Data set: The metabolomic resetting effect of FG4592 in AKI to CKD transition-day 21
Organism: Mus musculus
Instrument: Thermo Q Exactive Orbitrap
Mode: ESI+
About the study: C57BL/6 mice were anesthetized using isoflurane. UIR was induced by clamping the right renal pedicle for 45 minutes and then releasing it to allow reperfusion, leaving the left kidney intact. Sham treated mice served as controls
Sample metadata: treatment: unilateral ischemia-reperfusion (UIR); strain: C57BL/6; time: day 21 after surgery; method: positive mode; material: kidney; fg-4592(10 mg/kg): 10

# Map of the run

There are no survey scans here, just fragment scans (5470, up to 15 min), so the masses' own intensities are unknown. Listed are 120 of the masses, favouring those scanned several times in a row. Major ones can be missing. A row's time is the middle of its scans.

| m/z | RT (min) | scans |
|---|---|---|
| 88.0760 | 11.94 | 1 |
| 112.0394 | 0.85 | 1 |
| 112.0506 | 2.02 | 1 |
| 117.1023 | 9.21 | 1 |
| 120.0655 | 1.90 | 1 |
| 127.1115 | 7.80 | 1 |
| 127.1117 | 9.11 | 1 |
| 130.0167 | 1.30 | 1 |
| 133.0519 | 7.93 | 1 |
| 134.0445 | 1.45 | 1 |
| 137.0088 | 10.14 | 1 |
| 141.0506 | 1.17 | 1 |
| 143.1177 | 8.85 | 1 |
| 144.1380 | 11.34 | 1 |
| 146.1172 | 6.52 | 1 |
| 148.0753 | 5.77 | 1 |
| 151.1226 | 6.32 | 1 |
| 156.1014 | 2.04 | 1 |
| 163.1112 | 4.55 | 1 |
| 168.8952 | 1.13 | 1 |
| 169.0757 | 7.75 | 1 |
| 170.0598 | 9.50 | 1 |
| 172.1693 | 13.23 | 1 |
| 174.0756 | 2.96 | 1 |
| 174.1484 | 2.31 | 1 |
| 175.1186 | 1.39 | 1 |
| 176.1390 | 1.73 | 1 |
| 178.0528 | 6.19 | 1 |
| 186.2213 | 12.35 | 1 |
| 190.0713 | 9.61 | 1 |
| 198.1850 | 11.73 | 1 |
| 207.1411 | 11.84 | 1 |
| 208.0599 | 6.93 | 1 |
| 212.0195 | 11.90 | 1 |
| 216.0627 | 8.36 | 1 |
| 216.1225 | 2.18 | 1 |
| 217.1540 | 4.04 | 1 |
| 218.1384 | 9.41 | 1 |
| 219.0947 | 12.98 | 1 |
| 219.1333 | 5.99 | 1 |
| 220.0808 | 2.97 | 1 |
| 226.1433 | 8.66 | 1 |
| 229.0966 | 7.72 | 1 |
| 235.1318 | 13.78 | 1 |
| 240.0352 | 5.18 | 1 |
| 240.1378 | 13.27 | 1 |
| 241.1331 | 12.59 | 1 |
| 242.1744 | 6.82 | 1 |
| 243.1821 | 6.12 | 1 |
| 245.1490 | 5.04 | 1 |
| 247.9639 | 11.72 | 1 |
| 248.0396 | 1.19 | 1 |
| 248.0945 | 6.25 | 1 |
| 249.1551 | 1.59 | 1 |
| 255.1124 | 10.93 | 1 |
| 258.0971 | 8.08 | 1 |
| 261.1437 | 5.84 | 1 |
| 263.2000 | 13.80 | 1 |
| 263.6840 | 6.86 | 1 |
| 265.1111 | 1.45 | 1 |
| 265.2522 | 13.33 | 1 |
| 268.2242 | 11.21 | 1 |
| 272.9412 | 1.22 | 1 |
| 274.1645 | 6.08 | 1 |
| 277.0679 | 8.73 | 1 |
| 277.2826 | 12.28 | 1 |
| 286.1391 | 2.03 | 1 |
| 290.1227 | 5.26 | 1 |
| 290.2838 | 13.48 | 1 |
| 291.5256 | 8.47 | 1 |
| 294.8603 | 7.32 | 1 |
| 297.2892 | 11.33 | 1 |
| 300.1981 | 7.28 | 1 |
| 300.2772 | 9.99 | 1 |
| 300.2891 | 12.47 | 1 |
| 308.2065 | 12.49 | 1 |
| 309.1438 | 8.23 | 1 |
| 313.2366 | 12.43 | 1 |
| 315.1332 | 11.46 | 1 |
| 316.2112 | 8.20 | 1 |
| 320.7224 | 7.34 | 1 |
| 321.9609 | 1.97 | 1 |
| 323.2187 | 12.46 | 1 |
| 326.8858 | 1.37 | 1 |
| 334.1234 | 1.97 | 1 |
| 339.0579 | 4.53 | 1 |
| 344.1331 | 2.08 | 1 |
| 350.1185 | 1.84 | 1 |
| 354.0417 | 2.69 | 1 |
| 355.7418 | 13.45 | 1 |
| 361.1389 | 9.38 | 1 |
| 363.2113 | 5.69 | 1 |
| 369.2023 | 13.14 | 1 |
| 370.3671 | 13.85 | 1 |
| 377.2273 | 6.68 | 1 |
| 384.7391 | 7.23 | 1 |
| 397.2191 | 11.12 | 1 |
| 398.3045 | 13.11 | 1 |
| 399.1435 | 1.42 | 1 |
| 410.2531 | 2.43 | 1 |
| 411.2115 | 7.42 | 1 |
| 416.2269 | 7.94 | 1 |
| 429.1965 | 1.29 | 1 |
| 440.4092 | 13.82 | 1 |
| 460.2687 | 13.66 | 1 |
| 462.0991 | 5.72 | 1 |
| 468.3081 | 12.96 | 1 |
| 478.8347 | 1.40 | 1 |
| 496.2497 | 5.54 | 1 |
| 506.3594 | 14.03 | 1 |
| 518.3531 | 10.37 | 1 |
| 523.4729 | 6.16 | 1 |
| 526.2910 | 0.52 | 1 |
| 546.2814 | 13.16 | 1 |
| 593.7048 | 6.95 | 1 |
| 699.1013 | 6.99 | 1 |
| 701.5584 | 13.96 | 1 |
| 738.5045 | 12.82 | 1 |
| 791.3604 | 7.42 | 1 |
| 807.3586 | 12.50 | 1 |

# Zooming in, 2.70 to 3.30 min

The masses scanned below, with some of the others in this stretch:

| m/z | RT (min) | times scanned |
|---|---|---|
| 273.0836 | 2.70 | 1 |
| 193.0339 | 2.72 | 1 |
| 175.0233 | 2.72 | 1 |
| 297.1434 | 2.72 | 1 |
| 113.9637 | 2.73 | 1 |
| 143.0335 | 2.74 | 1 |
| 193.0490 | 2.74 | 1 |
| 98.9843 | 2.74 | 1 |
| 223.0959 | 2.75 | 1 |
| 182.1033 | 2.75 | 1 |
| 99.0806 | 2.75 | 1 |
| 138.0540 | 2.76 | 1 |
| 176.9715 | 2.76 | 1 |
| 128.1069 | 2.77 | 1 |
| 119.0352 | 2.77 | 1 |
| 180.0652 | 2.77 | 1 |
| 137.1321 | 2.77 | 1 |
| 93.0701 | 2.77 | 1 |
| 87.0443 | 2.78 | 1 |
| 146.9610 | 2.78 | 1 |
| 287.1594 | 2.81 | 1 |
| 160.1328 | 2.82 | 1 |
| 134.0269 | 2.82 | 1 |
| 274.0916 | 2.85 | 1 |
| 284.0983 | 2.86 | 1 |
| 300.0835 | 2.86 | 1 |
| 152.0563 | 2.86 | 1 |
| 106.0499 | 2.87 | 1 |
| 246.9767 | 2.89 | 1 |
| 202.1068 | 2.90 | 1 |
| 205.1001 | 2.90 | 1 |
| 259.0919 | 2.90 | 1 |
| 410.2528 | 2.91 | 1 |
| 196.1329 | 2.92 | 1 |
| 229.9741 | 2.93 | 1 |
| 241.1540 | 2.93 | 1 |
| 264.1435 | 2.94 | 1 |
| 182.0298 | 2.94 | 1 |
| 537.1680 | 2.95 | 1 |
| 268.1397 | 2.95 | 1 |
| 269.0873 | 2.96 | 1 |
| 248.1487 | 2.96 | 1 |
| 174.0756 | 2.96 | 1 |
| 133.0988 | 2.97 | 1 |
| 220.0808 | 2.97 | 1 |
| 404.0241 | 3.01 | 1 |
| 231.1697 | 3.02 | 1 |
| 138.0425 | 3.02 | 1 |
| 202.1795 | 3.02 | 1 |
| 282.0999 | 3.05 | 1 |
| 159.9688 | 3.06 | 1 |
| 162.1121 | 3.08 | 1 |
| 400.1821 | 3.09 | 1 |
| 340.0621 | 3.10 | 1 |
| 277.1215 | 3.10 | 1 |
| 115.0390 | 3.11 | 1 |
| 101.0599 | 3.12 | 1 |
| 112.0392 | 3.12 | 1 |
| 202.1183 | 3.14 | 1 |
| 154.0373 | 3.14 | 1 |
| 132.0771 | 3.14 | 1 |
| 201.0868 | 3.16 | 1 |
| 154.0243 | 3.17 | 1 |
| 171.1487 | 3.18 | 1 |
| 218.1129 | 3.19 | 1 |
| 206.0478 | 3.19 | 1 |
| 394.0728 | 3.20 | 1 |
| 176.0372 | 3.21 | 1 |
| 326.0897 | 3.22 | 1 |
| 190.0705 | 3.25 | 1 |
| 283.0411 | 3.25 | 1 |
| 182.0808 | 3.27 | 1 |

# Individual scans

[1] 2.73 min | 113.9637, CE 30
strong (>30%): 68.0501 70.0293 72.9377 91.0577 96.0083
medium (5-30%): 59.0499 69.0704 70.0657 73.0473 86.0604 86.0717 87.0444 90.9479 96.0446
Unassigned. The spectrum may be mixed.

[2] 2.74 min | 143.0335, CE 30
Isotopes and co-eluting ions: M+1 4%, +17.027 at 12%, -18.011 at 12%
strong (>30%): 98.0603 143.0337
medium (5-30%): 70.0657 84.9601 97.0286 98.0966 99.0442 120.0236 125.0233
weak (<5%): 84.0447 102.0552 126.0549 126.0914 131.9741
Precursor loses H2O to 125.0233, CO2 to 99.0442, CH2O2 to 97.0286. Small ions: 125.0233 C6H5O3+, 99.0442 C5H7O2+, 97.0286 C5H5O2+.

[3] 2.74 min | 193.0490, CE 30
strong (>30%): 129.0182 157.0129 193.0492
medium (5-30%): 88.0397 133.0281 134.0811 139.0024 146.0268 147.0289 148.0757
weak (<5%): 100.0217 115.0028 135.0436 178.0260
Best ion formula, uncertain: C10H9O4+. Estimated probability 0.86. The spectrum may be mixed.
Assigned peaks:
- 129.0182 C5H5O4+ (C5H4 lost)
- 133.0281 C8H5O2+ (C2H4O2 lost)
- 193.0492 C10H9O4+ (precursor)

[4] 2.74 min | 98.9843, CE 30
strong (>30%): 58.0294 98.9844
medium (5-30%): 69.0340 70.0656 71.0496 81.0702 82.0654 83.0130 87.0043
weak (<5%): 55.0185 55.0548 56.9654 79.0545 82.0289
Unassigned. The spectrum may be mixed.

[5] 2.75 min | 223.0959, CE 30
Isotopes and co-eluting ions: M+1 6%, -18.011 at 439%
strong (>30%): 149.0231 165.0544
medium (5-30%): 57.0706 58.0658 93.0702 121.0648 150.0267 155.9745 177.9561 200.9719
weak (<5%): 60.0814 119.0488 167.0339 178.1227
Likely formula C12H14O4 ([M+H]+, ion C12H15O4+). Estimated probability 0.94.
Assigned peaks:
- 57.0706 C4H9+
- 93.0702 C7H9+
- 119.0488 C8H7O+
- 121.0648 C8H9O+
- 149.0231 C8H5O3+ (C4H10O lost)
- 165.0544 C9H9O3+ (C3H6O lost)
- 167.0339 C8H7O4+ (C4H8 lost)
Candidates for C12H14O4 [M+H]+, with the chance of each:
- Diethyl phthalate, CCOC(=O)c1ccccc1C(=O)OCC: 0.27
- none of these: 0.73

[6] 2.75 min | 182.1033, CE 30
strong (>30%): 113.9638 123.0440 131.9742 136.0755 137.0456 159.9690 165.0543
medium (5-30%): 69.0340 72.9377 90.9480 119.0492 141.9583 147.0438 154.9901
Precursor loses C2H7N to 137.0456. Small ions: 137.0456 C5H5N4O+, 136.0755 C8H10NO+, 123.0440 C7H7O2+. Possible markers: 136.0755 (tyrosine immonium). The spectrum may be mixed.

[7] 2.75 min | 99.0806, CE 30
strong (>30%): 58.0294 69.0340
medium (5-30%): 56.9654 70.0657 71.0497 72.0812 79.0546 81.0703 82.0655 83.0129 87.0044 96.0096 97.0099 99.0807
Small ions: 81.0703 C6H9+, 71.0497 C4H7O+, 70.0657 C4H8N+, 69.0340 C4H5O+. The spectrum may be mixed.

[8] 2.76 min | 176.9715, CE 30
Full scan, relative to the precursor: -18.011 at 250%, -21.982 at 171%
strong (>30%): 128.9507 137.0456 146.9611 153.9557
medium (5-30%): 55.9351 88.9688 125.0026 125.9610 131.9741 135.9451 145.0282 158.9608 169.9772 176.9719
Likely inorganic or metal-containing ion. Estimated probability 0.80.

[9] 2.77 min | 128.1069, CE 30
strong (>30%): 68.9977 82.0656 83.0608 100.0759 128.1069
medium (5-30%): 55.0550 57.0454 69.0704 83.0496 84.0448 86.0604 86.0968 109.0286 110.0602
Likely formula C7H13NO ([M+H]+, ion C7H14NO+). Estimated probability 0.77. The spectrum may be mixed.
Assigned peaks:
- 55.0550 C4H7+ (C3H7NO lost)
- 69.0704 C5H9+ (C2H5NO lost)
- 82.0656 C5H8N+ (C2H6O lost)
- 83.0496 C5H7O+ (C2H7N lost)
- 84.0448 C4H6NO+ (C3H8 lost)
- 86.0604 C4H8NO+ (C3H6 lost)
- 86.0968 C5H12N+ (C2H2O lost)
- 100.0759 C5H10NO+ (C2H4 lost)
- 128.1069 C7H14NO+ (precursor)

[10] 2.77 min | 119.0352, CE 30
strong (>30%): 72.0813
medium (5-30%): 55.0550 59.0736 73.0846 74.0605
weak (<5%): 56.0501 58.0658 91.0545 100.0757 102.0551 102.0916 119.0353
Best ion formula, uncertain: C5H3N4+. This ion alone may not settle the call. Much of the strong signal is not assigned to this ion. The spectrum may be mixed.

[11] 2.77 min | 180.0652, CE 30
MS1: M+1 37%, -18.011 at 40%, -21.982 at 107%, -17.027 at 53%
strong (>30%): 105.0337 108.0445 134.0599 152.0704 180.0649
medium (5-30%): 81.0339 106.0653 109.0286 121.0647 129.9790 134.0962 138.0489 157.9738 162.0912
Precursor loses CO to 152.0704, CH2O2 to 134.0599, C2H2O3 to 106.0653, C2H5NO2 to 105.0337. Small ions: 121.0647 C8H9O+, 109.0286 C6H5O2+, 108.0445 C6H6NO+, 106.0653 C7H8N+, 81.0339 C5H5O+.

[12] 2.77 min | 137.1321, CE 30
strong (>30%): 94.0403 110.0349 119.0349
Best ion formula, uncertain: C10H17+. A better scan would help confirm this. The spectrum may be mixed.

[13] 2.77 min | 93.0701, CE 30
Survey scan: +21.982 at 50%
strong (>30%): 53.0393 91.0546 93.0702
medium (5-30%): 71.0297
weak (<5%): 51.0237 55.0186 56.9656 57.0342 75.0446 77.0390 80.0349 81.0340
Ion formula C7H9+; adduct and structure open.

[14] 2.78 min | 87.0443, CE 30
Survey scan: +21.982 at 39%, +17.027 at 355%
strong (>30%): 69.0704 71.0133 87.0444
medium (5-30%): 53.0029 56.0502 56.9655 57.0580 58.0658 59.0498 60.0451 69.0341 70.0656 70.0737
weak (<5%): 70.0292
Best ion formula, uncertain: C4H7O2+.

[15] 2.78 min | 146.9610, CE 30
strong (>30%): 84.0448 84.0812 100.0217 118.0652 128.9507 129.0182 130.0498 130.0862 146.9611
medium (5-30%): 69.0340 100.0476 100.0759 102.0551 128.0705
Precursor loses H2O to 128.9507. The spectrum may be mixed.

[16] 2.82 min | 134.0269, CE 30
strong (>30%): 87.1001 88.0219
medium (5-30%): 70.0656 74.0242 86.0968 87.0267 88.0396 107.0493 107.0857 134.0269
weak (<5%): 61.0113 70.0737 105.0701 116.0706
Likely formula C4H7NO2S ([M+H]+, ion C4H8NO2S+). Estimated probability 0.96.
Assigned peaks:
- 61.0113 C2H5S+ (C2H3NO2 lost)
- 70.0656 C4H8N+ (O2S lost)
- 74.0242 C2H4NO2+ (C2H4S lost)
- 88.0219 C3H6NS+ (CH2O2 lost)
- 88.0396 C3H6NO2+ (CH2S lost)
- 134.0269 C4H8NO2S+ (precursor)
Candidates for C4H7NO2S [M+H]+, with the chance of each:
- Thiazolidine-4-carboxylic acid, O=C(O)C1CSCN1: 0.49
- 2-amino-4-sulfanylidenebutanoic acid, NC(CC=S)C(=O)O: 0.05
- 3,4-dihydro-2H-1,3-thiazole-1-carboxylic acid, O=C(O)S1=CCNC1: 0.03
- none of these: 0.43

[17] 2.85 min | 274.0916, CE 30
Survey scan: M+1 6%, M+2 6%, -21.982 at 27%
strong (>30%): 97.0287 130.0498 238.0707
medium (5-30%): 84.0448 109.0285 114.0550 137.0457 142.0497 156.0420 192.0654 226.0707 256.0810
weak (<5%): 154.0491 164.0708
Ion formula C11H16NO7+; adduct and structure open. Estimated probability 0.99. Likely class: Carboxylic acids and derivatives.
Assigned peaks:
- 84.0448 C4H6NO+
- 97.0287 C5H5O2+
- 109.0285 C6H5O2+
- 114.0550 C5H8NO2+
- 130.0498 C5H8NO3+
- 142.0497 C6H8NO3+
- 154.0491 C7H8NO3+
- 164.0708 C9H10NO2+
- 192.0654 C10H10NO3+
- 226.0707 C10H12NO5+ (CH4O2 lost)
- 238.0707 C11H12NO5+ (2 H2O lost)
- 256.0810 C11H14NO6+ (H2O lost)
Candidates for C11H17NO8 [M+H-H2O]+, with the chance of each:
- N-Fructosyl pyroglutamate, O=C(O)C1CCC(=O)N1CC1(O)OC(CO)C(O)C1O: 0.12
- O=C(O)C1CCC(=O)N1CC1(O)OCC(O)C(O)C1O: 0.07
- O=C(CN1C(=O)CCC1C(=O)O)C(O)C(O)C(O)CO: 0.04
- none of these: 0.77

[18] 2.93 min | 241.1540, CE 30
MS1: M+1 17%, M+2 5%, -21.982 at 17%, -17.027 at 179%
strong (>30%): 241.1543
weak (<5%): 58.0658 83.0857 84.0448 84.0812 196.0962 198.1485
Best ion formula, uncertain: C12H21N2O3+. Estimated probability 0.62.
Assigned peaks:
- 58.0658 C3H8N+
- 83.0857 C6H11+
- 84.0448 C4H6NO+
- 84.0812 C5H10N+
- 196.0962 C10H14NO3+ (C2H7N lost)
- 198.1485 C11H20NO2+ (HNCO lost)
- 241.1543 C12H21N2O3+ (precursor)
Candidates, with the chance of each:
- Lorbamate, CCCC(C)(COC(N)=O)COC(=O)NC1CC1 as [M+H-H2O]+: 0.15
- N,N-dimethyl-prolyl-proline, C[N+]1(C)CCCC1C(=O)N1CCCC1C(=O)O as [M]+: 0.04
- none of these: 0.81

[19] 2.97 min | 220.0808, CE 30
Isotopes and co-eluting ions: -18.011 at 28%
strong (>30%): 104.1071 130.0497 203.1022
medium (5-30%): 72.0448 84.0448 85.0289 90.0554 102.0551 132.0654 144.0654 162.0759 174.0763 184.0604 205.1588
Likely formula C8H13NO6 ([M+H]+, ion C8H14NO6+). Estimated probability 0.96. Likely class: Carboxylic acids and derivatives.
Assigned peaks:
- 72.0448 C3H6NO+
- 84.0448 C4H6NO+
- 85.0289 C4H5O2+
- 90.0554 C3H8NO2+
- 102.0551 C4H8NO2+
- 104.1071 C5H14NO+
- 130.0497 C5H8NO3+ (C3H6O3 lost)
- 132.0654 C5H10NO3+ (C3H4O3 lost)
- 144.0654 C6H10NO3+ (C2H4O3 lost)
- 162.0759 C6H12NO4+ (C2H2O2 lost)
- 174.0763 C7H12NO4+ (CH2O2 lost)
- 184.0604 C8H10NO4+ (2 H2O lost)

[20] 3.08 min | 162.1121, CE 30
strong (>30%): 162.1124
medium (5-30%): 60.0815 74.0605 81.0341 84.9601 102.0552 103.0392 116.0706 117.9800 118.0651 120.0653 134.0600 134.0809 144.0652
Ion formula C7H16NO3+; adduct and structure open. Estimated probability 0.97.
Assigned peaks:
- 60.0815 C3H10N+
- 74.0605 C3H8NO+ (C4H8O2 lost)
- 81.0341 C5H5O+
- 102.0552 C4H8NO2+ (C3H8O lost)
- 103.0392 C4H7O3+ (C3H9N lost)
- 116.0706 C5H10NO2+ (C2H6O lost)
- 120.0653 C4H10NO3+ (C3H6 lost)
- 134.0809 C5H12NO3+ (C2H4 lost)
- 162.1124 C7H16NO3+ (precursor)

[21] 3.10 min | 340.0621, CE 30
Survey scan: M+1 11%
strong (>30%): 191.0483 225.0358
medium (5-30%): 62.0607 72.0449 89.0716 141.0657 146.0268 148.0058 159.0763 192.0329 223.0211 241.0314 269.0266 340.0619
Small ions: 89.0716 C3H9N2O+, 72.0449 C3H6NO+, 62.0607 C2H8NO+. Tentative formulas, best first: C10H18N3O6S2+ 0.25.

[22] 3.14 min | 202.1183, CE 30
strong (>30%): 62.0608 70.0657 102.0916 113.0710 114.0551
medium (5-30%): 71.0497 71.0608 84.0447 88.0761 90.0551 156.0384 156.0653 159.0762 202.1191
Ion formula C8H16N3O3+; adduct and structure open. Estimated probability 0.97.
Assigned peaks:
- 62.0608 C2H8NO+
- 70.0657 C4H8N+
- 71.0497 C4H7O+
- 71.0608 C3H7N2+
- 84.0447 C4H6NO+
- 88.0761 C4H10NO+
- 90.0551 C3H8NO2+
- 102.0916 C5H12NO+
- 113.0710 C5H9N2O+ (C3H7NO2 lost)
- 114.0551 C5H8NO2+ (C3H8N2O lost)
- 156.0653 C7H10NO3+ (CH6N2 lost)
- 159.0762 C6H11N2O3+ (C2H5N lost)
- 202.1191 C8H16N3O3+ (precursor)

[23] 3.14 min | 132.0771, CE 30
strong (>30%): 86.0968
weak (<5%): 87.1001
Best ion formula, uncertain: C4H10N3O2+. Much of the strong signal is not assigned to this ion. The spectrum may be mixed.

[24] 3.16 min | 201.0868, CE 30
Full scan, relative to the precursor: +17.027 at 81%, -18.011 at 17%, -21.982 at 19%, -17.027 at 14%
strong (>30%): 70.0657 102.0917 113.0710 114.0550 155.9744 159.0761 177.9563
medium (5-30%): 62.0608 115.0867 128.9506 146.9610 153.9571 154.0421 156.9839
Best ion formula, uncertain: C8H13N2O4+. Estimated probability 0.83. Likely class: Carboxylic acids and derivatives.
Assigned peaks:
- 62.0608 C2H8NO+
- 70.0657 C4H8N+
- 102.0917 C5H12NO+ (C3HNO3 lost)
- 113.0710 C5H9N2O+ (C3H4O3 lost)
- 114.0550 C5H8NO2+ (C3H5NO2 lost)
- 115.0867 C5H11N2O+ (C3H2O3 lost)
- 159.0761 C6H11N2O3+ (C2H2O lost)
Candidates for C8H12N2O4 [M+H]+, with the chance of each:
- Dihydroclavaminic acid, NCCC1OC2CC(=O)N2C1C(=O)O: 0.09
- NC(CC1CN2C(=O)CC2O1)C(=O)O: 0.03
- none of these: 0.88

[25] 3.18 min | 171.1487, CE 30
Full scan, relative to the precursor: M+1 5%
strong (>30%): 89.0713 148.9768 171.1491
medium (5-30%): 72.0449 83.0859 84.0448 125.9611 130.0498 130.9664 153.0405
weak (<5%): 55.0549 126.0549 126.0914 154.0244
Likely formula C9H18N2O ([M+H]+, ion C9H19N2O+). Estimated probability 0.92.
Assigned peaks:
- 55.0549 C4H7+
- 72.0449 C3H6NO+ (C6H13N lost)
- 83.0859 C6H11+ (C3H8N2O lost)
- 84.0448 C4H6NO+ (C5H13N lost)
- 89.0713 C3H9N2O+ (C6H10 lost)
- 126.0914 C7H12NO+ (C2H7N lost)
- 171.1491 C9H19N2O+ (precursor)
Candidates for C9H18N2O [M+H]+, with the chance of each:
- 3-Cyclohexyl-1,1-dimethylurea, CN(C)C(=O)NC1CCCCC1: 0.26
- none of these: 0.74

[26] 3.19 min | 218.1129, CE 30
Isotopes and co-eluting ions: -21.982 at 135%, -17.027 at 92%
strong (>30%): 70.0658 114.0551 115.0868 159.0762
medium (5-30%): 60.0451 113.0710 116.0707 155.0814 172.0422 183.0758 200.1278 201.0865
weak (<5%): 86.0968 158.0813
C8H15N3O4, seen as [M+H]+; assigned to Acetylcitrulline, CC(=O)NC(CCCNC(N)=O)C(=O)O. Estimated probability 0.91. Likely class: Carboxylic acids and derivatives.
Assigned peaks:
- 60.0451 C2H6NO+
- 70.0658 C4H8N+
- 113.0710 C5H9N2O+
- 114.0551 C5H8NO2+
- 115.0868 C5H11N2O+
- 116.0707 C5H10NO2+
- 155.0814 C7H11N2O2+ (CH5NO2 lost)
- 159.0762 C6H11N2O3+ (piece *C(CCCNC(N)=O)C(=O)O)
- 183.0758 C8H11N2O3+ (H2O + NH3 lost)
- 201.0865 C8H13N2O4+ (NH3 lost)
Candidates for C8H15N3O4 [M+H]+, with the chance of each:
- Acetylcitrulline, CC(=O)NC(CCCNC(N)=O)C(=O)O: 0.91
- none of these: 0.09

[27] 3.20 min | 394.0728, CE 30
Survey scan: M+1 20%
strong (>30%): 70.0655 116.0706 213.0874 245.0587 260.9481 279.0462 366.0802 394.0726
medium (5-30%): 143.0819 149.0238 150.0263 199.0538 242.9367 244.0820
Small ions: 143.0819 C6H11N2O2+, 116.0706 C5H10NO2+, 70.0655 C4H8N+. Possible markers: 70.0655 (proline immonium).

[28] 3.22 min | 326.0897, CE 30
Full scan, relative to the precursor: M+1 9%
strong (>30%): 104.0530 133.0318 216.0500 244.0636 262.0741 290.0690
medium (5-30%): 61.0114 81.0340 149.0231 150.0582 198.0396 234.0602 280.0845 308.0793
Likely formula C11H19NO8S ([M+H]+, ion C11H20NO8S+). Estimated probability 0.98. Likely class: Carboxylic acids and derivatives.
Assigned peaks:
- 61.0114 C2H5S+
- 81.0340 C5H5O+
- 104.0530 C4H10NS+
- 133.0318 C5H9O2S+
- 149.0231 C8H5O3+
- 150.0582 C5H12NO2S+
- 198.0396 C8H8NO5+
- 216.0500 C8H10NO6+
- 234.0602 C8H12NO7+ (C3H8OS lost)
- 244.0636 C10H14NO4S+
- 262.0741 C10H16NO5S+ (CH2O2 + H2O lost)
- 280.0845 C10H18NO6S+ (CH2O2 lost)
- 290.0690 C11H16NO6S+ (2 H2O lost)
- 308.0793 C11H18NO7S+ (H2O lost)

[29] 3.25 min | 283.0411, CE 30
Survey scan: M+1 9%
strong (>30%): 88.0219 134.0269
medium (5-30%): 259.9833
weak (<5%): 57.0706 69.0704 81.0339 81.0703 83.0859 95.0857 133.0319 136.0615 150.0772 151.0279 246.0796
Best ion formula, uncertain: C8H15N2O5S2+. Estimated probability 0.64. Likely class: Carboxylic acids and derivatives.
Assigned peaks:
- 57.0706 C4H9+
- 81.0703 C6H9+
- 88.0219 C3H6NS+
- 134.0269 C4H8NO2S+
- 150.0772 C5H12NO4+

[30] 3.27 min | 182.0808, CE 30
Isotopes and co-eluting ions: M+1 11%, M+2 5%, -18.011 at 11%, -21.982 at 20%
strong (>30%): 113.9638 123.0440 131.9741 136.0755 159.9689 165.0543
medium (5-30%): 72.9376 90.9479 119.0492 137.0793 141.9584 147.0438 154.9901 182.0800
Ion formula C9H12NO3+; adduct and structure open. Estimated probability 1.00. Likely class: Carboxylic acids and derivatives. Possibly formed in the source.
Assigned peaks:
- 119.0492 C8H7O+ (CH5NO2 lost)
- 123.0440 C7H7O2+ (C2H5NO lost)
- 136.0755 C8H10NO+ (CH2O2 lost)
- 147.0438 C9H7O2+ (H2O + NH3 lost)
- 165.0543 C9H9O3+ (NH3 lost)
- 182.0800 C9H12NO3+ (precursor)

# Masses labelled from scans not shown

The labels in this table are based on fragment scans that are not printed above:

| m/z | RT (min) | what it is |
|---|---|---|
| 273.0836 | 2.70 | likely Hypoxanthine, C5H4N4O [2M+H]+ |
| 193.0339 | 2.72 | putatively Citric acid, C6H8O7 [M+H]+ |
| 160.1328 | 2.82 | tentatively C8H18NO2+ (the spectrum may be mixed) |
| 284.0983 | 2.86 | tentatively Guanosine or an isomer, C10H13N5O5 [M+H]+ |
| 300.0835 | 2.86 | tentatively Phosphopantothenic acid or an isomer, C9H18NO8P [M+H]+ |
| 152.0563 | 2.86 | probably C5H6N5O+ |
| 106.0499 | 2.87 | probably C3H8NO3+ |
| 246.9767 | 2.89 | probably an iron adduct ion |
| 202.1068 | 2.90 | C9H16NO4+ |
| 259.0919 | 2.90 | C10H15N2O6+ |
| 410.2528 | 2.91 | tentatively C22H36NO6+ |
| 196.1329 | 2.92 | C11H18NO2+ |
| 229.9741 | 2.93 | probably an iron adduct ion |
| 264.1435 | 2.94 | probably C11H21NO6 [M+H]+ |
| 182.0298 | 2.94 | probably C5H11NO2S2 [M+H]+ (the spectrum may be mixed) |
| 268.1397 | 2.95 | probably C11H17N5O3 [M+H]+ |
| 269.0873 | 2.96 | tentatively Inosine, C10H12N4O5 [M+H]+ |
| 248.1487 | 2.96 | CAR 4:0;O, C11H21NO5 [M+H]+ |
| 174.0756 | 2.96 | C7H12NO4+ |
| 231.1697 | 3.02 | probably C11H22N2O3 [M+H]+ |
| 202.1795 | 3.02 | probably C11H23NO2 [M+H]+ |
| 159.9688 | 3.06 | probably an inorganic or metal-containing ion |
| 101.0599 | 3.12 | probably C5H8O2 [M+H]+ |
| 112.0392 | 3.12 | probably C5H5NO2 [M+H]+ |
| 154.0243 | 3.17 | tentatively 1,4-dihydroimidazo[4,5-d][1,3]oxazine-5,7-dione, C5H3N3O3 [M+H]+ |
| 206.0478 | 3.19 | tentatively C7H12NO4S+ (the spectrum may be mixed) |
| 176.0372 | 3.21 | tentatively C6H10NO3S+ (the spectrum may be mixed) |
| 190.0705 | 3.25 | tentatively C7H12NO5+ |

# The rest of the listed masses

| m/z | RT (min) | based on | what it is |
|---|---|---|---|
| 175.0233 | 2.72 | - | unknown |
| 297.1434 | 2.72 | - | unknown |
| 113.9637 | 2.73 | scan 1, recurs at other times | unknown (perhaps background, or a peak's tail) |
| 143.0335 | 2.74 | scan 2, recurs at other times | unknown (perhaps background, or a peak's tail) |
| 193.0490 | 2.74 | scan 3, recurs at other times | tentatively C10H9O4+ (the spectrum may be mixed) (perhaps background, or a peak's tail) |
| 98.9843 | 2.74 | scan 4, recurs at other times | unknown (perhaps background, or a peak's tail) |
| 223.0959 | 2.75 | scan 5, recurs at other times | probably C12H14O4 [M+H]+ (perhaps background, or a peak's tail) |
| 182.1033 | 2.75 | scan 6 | unknown |
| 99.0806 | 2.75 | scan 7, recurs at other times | unknown (perhaps background, or a peak's tail) |
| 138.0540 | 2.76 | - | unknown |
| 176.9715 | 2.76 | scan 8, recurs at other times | probably an inorganic or metal-containing ion (perhaps background, or a peak's tail) |
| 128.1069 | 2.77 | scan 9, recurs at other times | probably C7H13NO [M+H]+ (the spectrum may be mixed) (perhaps background, or a peak's tail) |
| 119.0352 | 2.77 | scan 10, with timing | probably [M+H-H2O]+ of the molecule that gives 273.0836 (likely Hypoxanthine) |
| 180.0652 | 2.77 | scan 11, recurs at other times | unknown (perhaps background, or a peak's tail) |
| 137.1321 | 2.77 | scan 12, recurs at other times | tentatively C10H17+ (the spectrum may be mixed) (perhaps background, or a peak's tail) |
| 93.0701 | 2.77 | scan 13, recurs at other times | probably C7H9+ (perhaps background, or a peak's tail) |
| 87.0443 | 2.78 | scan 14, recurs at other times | tentatively C4H7O2+ (perhaps background, or a peak's tail) |
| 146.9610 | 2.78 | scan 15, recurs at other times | unknown (perhaps background, or a peak's tail) |
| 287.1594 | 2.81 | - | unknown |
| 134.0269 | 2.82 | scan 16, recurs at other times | probably C4H7NO2S [M+H]+ (perhaps background, or a peak's tail) |
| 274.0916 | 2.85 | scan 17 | C11H16NO7+ |
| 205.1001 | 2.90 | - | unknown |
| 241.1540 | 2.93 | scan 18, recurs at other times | tentatively C12H21N2O3+ (perhaps background, or a peak's tail) |
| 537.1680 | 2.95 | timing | probably [2M+H]+ of the molecule that gives 269.0873 (tentatively Inosine) |
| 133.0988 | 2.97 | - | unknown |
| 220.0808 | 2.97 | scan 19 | probably C8H13NO6 [M+H]+ |
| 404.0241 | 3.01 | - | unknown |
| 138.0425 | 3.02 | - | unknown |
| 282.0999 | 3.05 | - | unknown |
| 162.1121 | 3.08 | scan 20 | C7H16NO3+ |
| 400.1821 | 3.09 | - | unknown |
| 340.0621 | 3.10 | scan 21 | unknown |
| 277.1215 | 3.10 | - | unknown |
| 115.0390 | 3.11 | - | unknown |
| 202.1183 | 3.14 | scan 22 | C8H16N3O3+ |
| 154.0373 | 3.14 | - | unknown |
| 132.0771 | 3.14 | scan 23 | tentatively C4H10N3O2+ (the spectrum may be mixed) |
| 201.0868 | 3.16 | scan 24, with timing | probably [M+H-NH3]+ of the molecule that gives 218.1129 (Acetylcitrulline) |
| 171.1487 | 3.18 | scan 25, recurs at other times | probably C9H18N2O [M+H]+ (perhaps background, or a peak's tail) |
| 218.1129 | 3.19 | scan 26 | Acetylcitrulline, C8H15N3O4 [M+H]+ |
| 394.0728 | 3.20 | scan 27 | unknown |
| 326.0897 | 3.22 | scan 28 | probably C11H19NO8S [M+H]+ |
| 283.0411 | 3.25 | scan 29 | tentatively C8H15N2O5S2+ |
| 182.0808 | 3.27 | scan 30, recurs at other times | C9H12NO3+ (perhaps background, or a peak's tail) |

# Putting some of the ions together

- At 2.70 min, 2 masses probably come from one molecule, likely Hypoxanthine (C5H4N4O): 273.0836 [2M+H]+ and 119.0352 [M+H-H2O]+.
- At 2.96 min, 2 masses probably come from one molecule, tentatively Inosine (C10H12N4O5): 269.0873 [M+H]+ and 537.1680 [2M+H]+.
- At 3.19 min, 2 masses probably come from one molecule, Acetylcitrulline (C8H15N3O4): 218.1129 [M+H]+ and 201.0868 [M+H-NH3]+.